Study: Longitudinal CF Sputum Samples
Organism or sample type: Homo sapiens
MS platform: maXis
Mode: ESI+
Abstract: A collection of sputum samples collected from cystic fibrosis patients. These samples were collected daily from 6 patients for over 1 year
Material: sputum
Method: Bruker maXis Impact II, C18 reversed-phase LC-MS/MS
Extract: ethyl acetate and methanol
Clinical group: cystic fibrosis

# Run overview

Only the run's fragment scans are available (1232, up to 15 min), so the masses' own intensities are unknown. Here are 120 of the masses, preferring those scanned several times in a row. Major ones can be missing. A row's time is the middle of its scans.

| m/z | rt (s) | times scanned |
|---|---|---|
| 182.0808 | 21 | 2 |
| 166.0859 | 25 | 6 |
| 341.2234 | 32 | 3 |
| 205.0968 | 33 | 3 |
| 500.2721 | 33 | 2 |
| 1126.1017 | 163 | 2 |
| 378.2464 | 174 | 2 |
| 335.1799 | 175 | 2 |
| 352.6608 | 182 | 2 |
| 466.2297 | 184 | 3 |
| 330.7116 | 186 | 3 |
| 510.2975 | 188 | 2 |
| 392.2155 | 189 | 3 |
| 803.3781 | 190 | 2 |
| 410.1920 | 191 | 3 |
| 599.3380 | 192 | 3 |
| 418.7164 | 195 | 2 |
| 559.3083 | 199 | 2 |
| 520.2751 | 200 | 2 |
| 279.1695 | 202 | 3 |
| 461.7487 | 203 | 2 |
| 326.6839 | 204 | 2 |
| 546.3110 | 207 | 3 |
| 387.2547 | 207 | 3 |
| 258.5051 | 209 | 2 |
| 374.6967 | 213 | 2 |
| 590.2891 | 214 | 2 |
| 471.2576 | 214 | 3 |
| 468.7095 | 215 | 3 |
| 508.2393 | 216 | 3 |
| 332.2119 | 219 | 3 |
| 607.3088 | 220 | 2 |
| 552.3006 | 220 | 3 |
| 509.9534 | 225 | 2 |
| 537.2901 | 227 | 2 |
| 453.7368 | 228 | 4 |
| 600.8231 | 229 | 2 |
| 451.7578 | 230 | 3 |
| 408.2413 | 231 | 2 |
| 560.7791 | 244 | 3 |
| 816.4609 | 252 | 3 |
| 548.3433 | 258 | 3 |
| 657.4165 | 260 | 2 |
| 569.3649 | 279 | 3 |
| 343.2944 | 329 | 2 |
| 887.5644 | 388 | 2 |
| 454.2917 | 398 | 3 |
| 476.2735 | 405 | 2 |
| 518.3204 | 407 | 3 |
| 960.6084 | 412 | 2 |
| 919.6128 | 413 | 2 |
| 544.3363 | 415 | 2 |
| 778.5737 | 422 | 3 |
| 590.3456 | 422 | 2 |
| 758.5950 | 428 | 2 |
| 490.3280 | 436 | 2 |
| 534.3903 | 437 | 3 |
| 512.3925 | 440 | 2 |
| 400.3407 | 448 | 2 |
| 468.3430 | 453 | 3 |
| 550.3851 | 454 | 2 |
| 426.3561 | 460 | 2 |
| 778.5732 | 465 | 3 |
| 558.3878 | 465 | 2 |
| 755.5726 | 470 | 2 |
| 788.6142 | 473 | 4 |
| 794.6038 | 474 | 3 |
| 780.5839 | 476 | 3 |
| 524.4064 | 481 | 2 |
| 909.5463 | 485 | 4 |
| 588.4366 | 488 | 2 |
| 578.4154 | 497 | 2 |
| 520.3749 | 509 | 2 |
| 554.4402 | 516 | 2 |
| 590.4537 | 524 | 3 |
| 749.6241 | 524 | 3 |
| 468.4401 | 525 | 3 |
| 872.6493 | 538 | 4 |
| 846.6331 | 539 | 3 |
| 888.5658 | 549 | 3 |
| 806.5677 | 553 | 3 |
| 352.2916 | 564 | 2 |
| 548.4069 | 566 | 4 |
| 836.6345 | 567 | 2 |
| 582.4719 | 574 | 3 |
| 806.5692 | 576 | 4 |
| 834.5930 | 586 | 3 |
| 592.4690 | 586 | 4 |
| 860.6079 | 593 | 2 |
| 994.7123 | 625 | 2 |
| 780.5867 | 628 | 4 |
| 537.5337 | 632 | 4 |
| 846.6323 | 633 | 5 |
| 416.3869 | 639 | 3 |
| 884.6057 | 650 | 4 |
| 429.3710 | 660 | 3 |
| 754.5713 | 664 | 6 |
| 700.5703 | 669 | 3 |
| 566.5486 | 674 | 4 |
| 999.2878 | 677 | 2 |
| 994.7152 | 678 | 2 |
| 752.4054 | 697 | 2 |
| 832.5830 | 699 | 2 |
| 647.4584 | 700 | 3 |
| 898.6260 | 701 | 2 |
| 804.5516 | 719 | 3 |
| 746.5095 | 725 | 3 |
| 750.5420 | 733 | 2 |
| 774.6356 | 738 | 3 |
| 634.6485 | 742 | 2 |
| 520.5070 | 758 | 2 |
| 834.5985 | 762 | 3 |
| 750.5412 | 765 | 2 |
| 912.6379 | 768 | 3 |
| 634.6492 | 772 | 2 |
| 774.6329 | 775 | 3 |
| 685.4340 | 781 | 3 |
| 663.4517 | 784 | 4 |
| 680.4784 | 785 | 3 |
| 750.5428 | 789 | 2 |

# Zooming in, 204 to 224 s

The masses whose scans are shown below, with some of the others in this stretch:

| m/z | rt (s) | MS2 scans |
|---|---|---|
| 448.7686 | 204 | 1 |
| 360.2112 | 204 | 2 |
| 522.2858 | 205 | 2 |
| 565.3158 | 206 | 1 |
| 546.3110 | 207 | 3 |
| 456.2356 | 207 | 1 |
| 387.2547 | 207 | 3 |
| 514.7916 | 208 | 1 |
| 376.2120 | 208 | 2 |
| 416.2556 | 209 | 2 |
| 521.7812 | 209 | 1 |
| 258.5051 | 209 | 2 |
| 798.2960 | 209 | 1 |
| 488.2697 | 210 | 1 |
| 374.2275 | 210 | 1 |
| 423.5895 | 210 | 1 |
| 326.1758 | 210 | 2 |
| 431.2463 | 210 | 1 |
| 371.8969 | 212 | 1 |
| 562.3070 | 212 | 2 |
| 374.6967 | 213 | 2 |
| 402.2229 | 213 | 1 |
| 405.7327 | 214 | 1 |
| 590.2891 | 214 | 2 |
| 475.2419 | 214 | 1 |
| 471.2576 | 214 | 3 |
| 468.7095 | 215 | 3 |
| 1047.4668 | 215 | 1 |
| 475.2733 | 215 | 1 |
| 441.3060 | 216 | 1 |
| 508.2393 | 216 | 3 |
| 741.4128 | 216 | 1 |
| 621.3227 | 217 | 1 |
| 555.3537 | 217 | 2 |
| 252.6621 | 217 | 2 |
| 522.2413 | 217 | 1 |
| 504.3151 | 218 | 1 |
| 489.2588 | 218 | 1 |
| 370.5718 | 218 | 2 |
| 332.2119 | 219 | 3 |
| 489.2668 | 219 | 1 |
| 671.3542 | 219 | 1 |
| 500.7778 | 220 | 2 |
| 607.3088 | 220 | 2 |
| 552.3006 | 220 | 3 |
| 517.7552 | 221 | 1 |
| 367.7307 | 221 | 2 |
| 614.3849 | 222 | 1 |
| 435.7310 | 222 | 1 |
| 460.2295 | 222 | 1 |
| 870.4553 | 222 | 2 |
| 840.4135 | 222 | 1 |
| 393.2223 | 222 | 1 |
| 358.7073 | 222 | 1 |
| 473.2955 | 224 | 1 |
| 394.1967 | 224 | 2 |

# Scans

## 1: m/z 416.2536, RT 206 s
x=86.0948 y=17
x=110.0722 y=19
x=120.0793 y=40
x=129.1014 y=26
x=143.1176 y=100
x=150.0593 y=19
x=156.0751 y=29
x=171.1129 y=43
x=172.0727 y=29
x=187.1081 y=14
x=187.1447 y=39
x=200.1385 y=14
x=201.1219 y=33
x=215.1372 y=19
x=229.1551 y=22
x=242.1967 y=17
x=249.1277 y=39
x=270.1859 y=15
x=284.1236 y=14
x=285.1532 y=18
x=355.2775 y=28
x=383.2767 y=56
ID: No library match. No confident formula.

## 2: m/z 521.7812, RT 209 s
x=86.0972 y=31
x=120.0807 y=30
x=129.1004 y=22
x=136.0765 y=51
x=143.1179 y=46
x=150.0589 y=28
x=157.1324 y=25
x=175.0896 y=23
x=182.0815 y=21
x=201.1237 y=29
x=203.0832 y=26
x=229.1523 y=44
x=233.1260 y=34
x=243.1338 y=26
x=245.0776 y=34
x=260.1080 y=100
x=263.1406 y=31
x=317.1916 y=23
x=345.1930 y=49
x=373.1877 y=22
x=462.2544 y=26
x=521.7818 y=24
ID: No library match. No confident formula. Low-mass fragments fit 143.1179 C7H15N2O+, 120.0807 C8H10N+, 86.0972 C5H12N+. Often a marker: 120.0807 (phenylalanine immonium), 86.0972 (leucine or isoleucine immonium); isomers are possible.

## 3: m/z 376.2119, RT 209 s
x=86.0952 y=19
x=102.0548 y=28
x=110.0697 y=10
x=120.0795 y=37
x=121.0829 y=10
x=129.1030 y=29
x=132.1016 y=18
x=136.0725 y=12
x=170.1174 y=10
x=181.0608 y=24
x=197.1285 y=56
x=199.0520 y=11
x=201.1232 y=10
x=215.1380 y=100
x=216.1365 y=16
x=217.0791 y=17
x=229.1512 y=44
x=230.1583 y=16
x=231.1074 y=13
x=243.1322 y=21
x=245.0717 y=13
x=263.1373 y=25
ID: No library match. No confident formula. Low-mass fragments fit 170.1174 C9H16NO2+, 120.0795 C8H10N+, 102.0548 C4H8NO2+. Often a marker: 120.0795 (phenylalanine immonium); isomers are possible.

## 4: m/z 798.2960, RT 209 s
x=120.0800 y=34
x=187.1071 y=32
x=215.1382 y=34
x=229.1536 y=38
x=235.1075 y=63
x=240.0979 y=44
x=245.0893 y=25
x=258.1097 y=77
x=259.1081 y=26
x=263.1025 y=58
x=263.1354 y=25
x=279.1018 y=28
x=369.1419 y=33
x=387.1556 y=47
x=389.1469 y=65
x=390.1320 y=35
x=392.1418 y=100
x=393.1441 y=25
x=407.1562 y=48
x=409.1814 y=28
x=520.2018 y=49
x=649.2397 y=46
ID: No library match. No confident formula. Low-mass fragments fit 120.0800 C8H10N+. Often a marker: 120.0800 (phenylalanine immonium); isomers are possible.

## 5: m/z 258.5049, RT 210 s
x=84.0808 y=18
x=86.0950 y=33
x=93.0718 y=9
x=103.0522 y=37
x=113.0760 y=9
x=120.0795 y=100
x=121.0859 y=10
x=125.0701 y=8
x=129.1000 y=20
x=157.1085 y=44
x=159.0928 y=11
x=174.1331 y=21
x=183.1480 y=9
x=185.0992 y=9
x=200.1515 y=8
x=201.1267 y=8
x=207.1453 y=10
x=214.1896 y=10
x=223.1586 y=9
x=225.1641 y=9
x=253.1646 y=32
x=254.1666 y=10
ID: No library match. No confident formula.

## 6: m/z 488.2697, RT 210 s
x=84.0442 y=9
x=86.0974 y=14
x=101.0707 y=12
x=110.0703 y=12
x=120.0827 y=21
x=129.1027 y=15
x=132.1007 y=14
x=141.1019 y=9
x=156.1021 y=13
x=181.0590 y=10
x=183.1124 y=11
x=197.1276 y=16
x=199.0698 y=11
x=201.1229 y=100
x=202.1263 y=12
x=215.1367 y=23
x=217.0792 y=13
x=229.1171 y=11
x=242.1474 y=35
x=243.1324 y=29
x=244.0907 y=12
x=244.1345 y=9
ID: Likely formula C21H37N5O8 ([M+H]+, ion C21H38N5O8+).
Peaks:
  244.0907 C9H14N3O5+
  243.1324 C11H19N2O4+
  229.1171 C10H17N2O4+
  217.0792 C6H11N5O4+•
  201.1229 C9H17N2O3+
  197.1276 C10H17N2O2+
  183.1124 C9H15N2O2+
  156.1021 C8H14NO2+
  141.1019 C7H13N2O+
  132.1007 C6H14NO2+
  129.1027 C6H13N2O+
  110.0703 C5H8N3+
  101.0707 C4H9N2O+
  84.0442 C4H6NO+

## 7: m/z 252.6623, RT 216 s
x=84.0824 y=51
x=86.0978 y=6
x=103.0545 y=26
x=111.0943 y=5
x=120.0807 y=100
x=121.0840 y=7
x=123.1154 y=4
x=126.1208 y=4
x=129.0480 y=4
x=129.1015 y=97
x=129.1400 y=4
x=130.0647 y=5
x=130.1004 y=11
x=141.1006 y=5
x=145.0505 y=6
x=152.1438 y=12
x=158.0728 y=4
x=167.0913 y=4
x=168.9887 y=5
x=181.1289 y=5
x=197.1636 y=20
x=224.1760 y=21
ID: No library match. No confident formula.

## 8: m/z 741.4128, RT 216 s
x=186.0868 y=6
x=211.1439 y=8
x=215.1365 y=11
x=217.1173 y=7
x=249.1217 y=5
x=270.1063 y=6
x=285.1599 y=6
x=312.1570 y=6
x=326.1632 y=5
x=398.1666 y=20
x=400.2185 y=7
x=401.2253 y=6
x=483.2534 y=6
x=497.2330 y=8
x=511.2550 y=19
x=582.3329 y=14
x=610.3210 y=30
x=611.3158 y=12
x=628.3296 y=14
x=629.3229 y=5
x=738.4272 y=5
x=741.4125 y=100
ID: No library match. No confident formula.

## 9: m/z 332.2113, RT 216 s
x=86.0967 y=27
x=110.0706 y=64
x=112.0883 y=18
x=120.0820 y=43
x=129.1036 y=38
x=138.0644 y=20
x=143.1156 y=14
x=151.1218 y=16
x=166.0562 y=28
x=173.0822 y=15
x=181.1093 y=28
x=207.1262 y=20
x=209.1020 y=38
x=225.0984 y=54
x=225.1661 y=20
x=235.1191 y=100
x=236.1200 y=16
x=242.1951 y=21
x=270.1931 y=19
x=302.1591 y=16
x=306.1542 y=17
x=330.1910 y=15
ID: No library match. No confident formula. Low-mass fragments fit 151.1218 C9H15N2+, 110.0706 C5H8N3+, 86.0967 C5H12N+. Often a marker: 110.0706 (histidine immonium), 86.0967 (leucine or isoleucine immonium); isomers are possible.

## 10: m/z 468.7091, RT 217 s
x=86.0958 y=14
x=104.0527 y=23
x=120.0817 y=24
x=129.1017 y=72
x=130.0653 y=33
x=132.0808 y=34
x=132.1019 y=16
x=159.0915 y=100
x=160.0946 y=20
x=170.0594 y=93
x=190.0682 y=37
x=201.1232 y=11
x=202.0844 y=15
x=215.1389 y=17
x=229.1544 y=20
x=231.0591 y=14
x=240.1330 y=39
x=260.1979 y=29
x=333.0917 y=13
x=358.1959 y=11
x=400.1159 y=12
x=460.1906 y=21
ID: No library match. No confident formula. Low-mass fragments fit 159.0915 C10H11N2+, 132.1019 C6H14NO2+, 132.0808 C9H10N+, 130.0653 C9H8N+, 86.0958 C5H12N+. Often a marker: 159.0915 (tryptophan immonium), 130.0653 (indole methylene); isomers are possible.

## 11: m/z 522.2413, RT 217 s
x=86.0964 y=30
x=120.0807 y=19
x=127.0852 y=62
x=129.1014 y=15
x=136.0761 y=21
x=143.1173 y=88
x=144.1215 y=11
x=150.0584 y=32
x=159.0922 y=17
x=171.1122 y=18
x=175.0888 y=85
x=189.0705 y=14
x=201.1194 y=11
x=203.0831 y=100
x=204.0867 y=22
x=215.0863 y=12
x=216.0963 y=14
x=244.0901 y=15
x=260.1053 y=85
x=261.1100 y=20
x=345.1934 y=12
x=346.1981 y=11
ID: Tentative composition C21H40N5O6S2+.
Peaks:
  345.1934 C15H29N4O3S+ (loss of C6H11NO3S)
  189.0705 C15H9+
  175.0888 C7H15N2OS+
  171.1122 C8H15N2O2+
  159.0922 C10H11N2+
  150.0584 C5H12NO2S+
  143.1173 C7H15N2O+
  136.0761 C8H10NO+
  129.1014 C6H13N2O+
  120.0807 C8H10N+
  86.0964 C5H12N+

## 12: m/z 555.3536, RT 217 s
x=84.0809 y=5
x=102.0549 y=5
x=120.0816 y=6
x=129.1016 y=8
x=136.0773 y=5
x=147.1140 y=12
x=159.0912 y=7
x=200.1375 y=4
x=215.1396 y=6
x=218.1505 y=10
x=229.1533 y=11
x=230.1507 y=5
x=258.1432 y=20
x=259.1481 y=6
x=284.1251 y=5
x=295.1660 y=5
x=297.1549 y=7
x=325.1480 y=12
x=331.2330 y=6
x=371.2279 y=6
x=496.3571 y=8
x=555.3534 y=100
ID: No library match. No confident formula. Low-mass fragments fit 159.0912 C10H11N2+, 102.0549 C4H8NO2+, 84.0809 C5H10N+. Often a marker: 159.0912 (tryptophan immonium), 84.0809 (lysine or pipecolate immonium); isomers are possible.

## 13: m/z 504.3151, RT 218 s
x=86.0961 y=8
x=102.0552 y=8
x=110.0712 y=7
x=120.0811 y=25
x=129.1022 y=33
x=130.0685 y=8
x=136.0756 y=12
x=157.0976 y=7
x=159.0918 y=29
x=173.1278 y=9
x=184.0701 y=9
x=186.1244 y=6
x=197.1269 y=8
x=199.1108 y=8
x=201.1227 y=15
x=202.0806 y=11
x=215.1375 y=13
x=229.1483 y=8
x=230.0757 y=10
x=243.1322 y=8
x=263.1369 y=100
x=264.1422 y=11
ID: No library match. No confident formula. Low-mass fragments fit 136.0756 C8H10NO+, 129.1022 C6H13N2O+, 120.0811 C8H10N+, 102.0552 C4H8NO2+, 86.0961 C5H12N+. Often a marker: 120.0811 (phenylalanine immonium); isomers are possible.

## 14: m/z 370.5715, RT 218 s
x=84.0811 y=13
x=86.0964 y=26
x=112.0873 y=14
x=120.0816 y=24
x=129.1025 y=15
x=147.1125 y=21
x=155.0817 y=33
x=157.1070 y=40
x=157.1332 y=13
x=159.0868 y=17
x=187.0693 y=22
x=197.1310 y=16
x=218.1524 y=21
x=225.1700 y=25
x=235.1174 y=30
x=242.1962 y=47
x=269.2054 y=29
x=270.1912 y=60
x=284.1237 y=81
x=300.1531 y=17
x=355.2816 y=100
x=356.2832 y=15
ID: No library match. No confident formula. Low-mass fragments fit 157.1070 C6H13N4O+, 147.1125 C6H15N2O2+, 129.1025 C6H13N2O+, 86.0964 C5H12N+, 84.0811 C5H10N+. Often a marker: 86.0964 (leucine or isoleucine immonium); isomers are possible.

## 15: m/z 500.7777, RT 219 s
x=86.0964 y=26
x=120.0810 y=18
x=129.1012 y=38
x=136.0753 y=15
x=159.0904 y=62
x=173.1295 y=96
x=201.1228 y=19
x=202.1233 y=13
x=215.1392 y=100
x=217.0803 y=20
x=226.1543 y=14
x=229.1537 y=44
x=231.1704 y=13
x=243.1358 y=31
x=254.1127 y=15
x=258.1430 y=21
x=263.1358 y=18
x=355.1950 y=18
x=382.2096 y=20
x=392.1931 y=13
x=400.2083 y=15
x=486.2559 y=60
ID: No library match. No confident formula. Low-mass fragments fit 159.0904 C10H11N2+, 120.0810 C8H10N+, 86.0964 C5H12N+. Often a marker: 159.0904 (tryptophan immonium), 120.0810 (phenylalanine immonium), 86.0964 (leucine or isoleucine immonium); isomers are possible.

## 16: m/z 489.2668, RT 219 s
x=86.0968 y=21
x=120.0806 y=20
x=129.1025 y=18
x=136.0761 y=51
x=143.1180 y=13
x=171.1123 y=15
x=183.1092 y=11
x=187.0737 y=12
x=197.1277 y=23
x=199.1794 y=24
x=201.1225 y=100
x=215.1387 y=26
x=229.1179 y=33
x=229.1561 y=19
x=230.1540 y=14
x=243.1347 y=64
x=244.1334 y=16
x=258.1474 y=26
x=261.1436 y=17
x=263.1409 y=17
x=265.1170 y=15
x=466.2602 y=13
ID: Tentative composition C25H37N4O6+. The call may need more than this one scan.
Peaks:
  265.1170 C13H17N2O4+
  261.1436 C11H21N2O5+
  258.1474 C16H20NO2+
  244.1334 C15H18NO2+
  243.1347 C11H19N2O4+
  230.1540 C15H20NO+
  229.1561 C14H19N3+•
  229.1179 C10H17N2O4+
  215.1387 C10H19N2O3+
  201.1225 C9H17N2O3+
  199.1794 C11H23N2O+
  197.1277 C10H17N2O2+
  187.0737 C10H9N3O+•
  183.1092 C4H15N4O4+
  171.1123 C8H15N2O2+
  143.1180 C7H15N2O+
  136.0761 C8H10NO+
  129.1025 C6H13N2O+
  120.0806 C8H10N+
  86.0968 C5H12N+

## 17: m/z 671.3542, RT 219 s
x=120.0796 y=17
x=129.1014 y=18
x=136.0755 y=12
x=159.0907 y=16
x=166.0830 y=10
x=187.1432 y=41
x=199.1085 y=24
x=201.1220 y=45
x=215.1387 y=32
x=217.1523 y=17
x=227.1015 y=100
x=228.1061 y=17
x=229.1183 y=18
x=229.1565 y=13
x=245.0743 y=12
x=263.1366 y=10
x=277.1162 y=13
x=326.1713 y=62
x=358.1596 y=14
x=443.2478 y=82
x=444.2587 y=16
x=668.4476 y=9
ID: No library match. No confident formula. Low-mass fragments fit 159.0907 C10H11N2+, 136.0755 C8H10NO+, 120.0796 C8H10N+. Often a marker: 159.0907 (tryptophan immonium), 120.0796 (phenylalanine immonium); isomers are possible.

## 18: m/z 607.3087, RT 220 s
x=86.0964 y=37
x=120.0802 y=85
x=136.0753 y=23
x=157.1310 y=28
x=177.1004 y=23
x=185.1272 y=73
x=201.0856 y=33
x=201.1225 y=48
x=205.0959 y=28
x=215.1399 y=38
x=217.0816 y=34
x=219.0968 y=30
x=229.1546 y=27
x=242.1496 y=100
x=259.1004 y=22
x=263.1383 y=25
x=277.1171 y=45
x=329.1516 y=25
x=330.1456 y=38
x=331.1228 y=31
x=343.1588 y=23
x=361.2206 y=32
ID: Likely formula C28H42N6O9 ([M+H]+, ion C28H43N6O9+).
Peaks:
  343.1588 C14H23N4O6+
  277.1171 C14H17N2O4+
  263.1383 C14H19N2O3+
  242.1496 C11H20N3O3+
  229.1546 C11H21N2O3+
  219.0968 C8H15N2O5+
  215.1399 C13H17N3+•
  205.0959 C11H13N2O2+
  201.1225 C9H17N2O3+
  201.0856 C8H13N2O4+
  185.1272 C9H17N2O2+
  177.1004 C8H11N5+•
  136.0753 C8H10NO+
  120.0802 C8H10N+
  86.0964 C5H12N+

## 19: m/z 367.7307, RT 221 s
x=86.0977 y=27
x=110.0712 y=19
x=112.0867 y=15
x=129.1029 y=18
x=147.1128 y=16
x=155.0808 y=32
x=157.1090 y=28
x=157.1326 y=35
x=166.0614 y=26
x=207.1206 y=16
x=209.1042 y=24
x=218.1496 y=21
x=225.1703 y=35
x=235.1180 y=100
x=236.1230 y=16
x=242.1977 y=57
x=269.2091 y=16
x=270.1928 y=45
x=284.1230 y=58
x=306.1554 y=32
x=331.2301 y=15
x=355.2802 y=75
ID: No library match. No confident formula.

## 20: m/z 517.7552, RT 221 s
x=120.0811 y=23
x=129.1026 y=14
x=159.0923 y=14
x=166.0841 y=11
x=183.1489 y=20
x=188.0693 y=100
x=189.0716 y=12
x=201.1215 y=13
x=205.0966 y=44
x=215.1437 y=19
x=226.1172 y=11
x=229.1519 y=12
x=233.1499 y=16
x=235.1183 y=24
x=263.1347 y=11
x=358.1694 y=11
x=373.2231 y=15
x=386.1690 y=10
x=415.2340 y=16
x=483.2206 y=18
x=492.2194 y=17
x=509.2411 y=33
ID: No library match. No confident formula. Low-mass fragments fit 129.1026 C6H13N2O+, 120.0811 C8H10N+. Often a marker: 120.0811 (phenylalanine immonium); isomers are possible.

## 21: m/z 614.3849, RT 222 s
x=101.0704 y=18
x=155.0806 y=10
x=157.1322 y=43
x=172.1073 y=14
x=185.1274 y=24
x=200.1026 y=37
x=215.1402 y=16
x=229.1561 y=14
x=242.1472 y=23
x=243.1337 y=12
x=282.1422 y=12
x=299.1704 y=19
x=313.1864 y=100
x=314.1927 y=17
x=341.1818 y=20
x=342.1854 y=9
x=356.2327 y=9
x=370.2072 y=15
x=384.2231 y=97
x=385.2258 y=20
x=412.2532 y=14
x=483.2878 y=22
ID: [M+H]+ of C28H51N7O8; a weak lead is CCC(C)C(NC(=O)C(NC(=O)C(C)NC(=O)C(C)N)C(C)C)C(=O)NC(CCC(N)=O)C(=O)NC(CC(C)C)C(=O)O or something close to it.
Peaks:
  412.2532 C19H34N5O5+
  384.2231 C17H30N5O5+
  370.2072 C16H28N5O5+
  341.1818 C15H25N4O5+
  242.1472 C9H18N6O2+•
  229.1561 C14H19N3+•
  215.1402 C13H17N3+•
  200.1026 C8H14N3O3+
  185.1274 C9H17N2O2+
  172.1073 C7H14N3O2+
  157.1322 C8H17N2O+
  155.0806 C7H11N2O2+
  101.0704 C4H9N2O+

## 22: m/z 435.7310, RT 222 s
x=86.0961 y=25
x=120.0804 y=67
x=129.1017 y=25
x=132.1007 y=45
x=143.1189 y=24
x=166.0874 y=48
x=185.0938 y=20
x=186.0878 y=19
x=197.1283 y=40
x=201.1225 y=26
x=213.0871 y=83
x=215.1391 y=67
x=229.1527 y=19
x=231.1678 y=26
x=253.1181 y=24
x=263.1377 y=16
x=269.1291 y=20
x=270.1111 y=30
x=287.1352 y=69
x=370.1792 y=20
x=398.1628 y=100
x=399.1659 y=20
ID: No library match. No confident formula. Low-mass fragments fit 120.0804 C8H10N+, 86.0961 C5H12N+. Often a marker: 120.0804 (phenylalanine immonium), 86.0961 (leucine or isoleucine immonium); isomers are possible.

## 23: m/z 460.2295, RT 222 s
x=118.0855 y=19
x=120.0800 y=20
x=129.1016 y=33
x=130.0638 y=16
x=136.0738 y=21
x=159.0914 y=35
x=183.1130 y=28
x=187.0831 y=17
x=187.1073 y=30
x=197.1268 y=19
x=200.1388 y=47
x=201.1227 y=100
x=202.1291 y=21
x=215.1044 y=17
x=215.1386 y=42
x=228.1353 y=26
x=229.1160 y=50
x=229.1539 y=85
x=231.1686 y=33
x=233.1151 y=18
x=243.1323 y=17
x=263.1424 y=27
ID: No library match. No confident formula. Low-mass fragments fit 159.0914 C10H11N2+, 120.0800 C8H10N+, 118.0855 C5H12NO2+. Often a marker: 159.0914 (tryptophan immonium), 120.0800 (phenylalanine immonium); isomers are possible.

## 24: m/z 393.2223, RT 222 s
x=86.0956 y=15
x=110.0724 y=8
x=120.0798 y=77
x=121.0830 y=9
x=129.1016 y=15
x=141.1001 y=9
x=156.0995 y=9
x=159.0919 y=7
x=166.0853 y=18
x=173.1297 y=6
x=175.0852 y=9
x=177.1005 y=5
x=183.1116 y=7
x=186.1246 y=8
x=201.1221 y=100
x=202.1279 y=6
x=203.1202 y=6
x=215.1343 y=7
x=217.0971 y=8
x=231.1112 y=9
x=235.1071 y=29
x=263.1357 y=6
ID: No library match. No confident formula. Low-mass fragments fit 120.0798 C8H10N+, 86.0956 C5H12N+. Often a marker: 120.0798 (phenylalanine immonium); isomers are possible.

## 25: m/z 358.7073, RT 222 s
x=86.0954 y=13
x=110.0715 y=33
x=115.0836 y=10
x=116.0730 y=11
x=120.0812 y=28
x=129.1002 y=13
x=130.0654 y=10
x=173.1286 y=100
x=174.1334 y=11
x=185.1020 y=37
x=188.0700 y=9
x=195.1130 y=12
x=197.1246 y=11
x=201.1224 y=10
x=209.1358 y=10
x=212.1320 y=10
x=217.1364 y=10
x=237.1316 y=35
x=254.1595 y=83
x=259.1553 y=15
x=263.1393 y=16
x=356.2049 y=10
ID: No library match. No confident formula. Low-mass fragments fit 130.0654 C9H8N+, 120.0812 C8H10N+, 86.0954 C5H12N+. Often a marker: 120.0812 (phenylalanine immonium); isomers are possible.

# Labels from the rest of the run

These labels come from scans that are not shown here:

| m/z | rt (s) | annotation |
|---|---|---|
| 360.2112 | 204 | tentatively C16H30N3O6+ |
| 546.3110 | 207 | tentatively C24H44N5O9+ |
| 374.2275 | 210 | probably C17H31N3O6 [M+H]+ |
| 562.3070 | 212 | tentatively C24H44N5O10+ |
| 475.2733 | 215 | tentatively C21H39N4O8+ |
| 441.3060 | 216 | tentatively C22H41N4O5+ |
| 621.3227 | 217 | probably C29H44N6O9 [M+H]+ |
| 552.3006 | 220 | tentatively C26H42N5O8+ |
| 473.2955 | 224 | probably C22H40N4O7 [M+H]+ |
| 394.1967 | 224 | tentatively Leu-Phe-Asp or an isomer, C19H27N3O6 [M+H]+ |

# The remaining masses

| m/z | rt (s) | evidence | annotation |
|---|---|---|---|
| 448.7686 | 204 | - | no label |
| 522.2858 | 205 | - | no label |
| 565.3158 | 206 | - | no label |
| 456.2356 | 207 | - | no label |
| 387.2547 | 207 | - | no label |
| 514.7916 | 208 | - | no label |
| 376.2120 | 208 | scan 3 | no label |
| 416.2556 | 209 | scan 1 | no label |
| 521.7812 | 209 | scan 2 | no label |
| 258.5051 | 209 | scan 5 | no label |
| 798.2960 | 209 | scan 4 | no label |
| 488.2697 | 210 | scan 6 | probably C21H37N5O8 [M+H]+ |
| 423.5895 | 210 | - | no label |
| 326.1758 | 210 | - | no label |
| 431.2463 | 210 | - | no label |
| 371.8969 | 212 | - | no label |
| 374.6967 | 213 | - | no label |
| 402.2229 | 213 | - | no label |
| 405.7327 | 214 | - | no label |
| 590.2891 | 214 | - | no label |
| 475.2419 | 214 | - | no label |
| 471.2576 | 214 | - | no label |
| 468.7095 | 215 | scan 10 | no label |
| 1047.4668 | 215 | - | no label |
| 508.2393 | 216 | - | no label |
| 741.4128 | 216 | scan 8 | no label |
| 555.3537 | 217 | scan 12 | no label |
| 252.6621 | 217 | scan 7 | no label |
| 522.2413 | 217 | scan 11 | tentatively C21H40N5O6S2+ |
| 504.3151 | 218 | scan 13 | no label |
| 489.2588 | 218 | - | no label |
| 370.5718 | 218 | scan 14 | no label |
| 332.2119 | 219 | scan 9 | no label |
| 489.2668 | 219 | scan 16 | tentatively C25H37N4O6+ |
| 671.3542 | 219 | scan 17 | no label |
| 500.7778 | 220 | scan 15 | no label |
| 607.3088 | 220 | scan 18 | probably C28H42N6O9 [M+H]+ |
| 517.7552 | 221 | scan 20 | no label |
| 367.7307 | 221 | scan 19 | no label |
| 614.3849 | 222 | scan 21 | tentatively CCC(C)C(NC(=O)C(NC(=O)C(C)NC(=O)C(C)N)C(C)C)C(=O)NC(CCC(N)=O)C(=O)NC(CC(C)C)C(=O)O or an isomer, C28H51N7O8 [M+H]+ |
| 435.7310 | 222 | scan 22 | no label |
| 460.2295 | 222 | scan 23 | no label |
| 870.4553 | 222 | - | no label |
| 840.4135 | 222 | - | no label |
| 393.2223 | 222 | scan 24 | no label |
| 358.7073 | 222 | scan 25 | no label |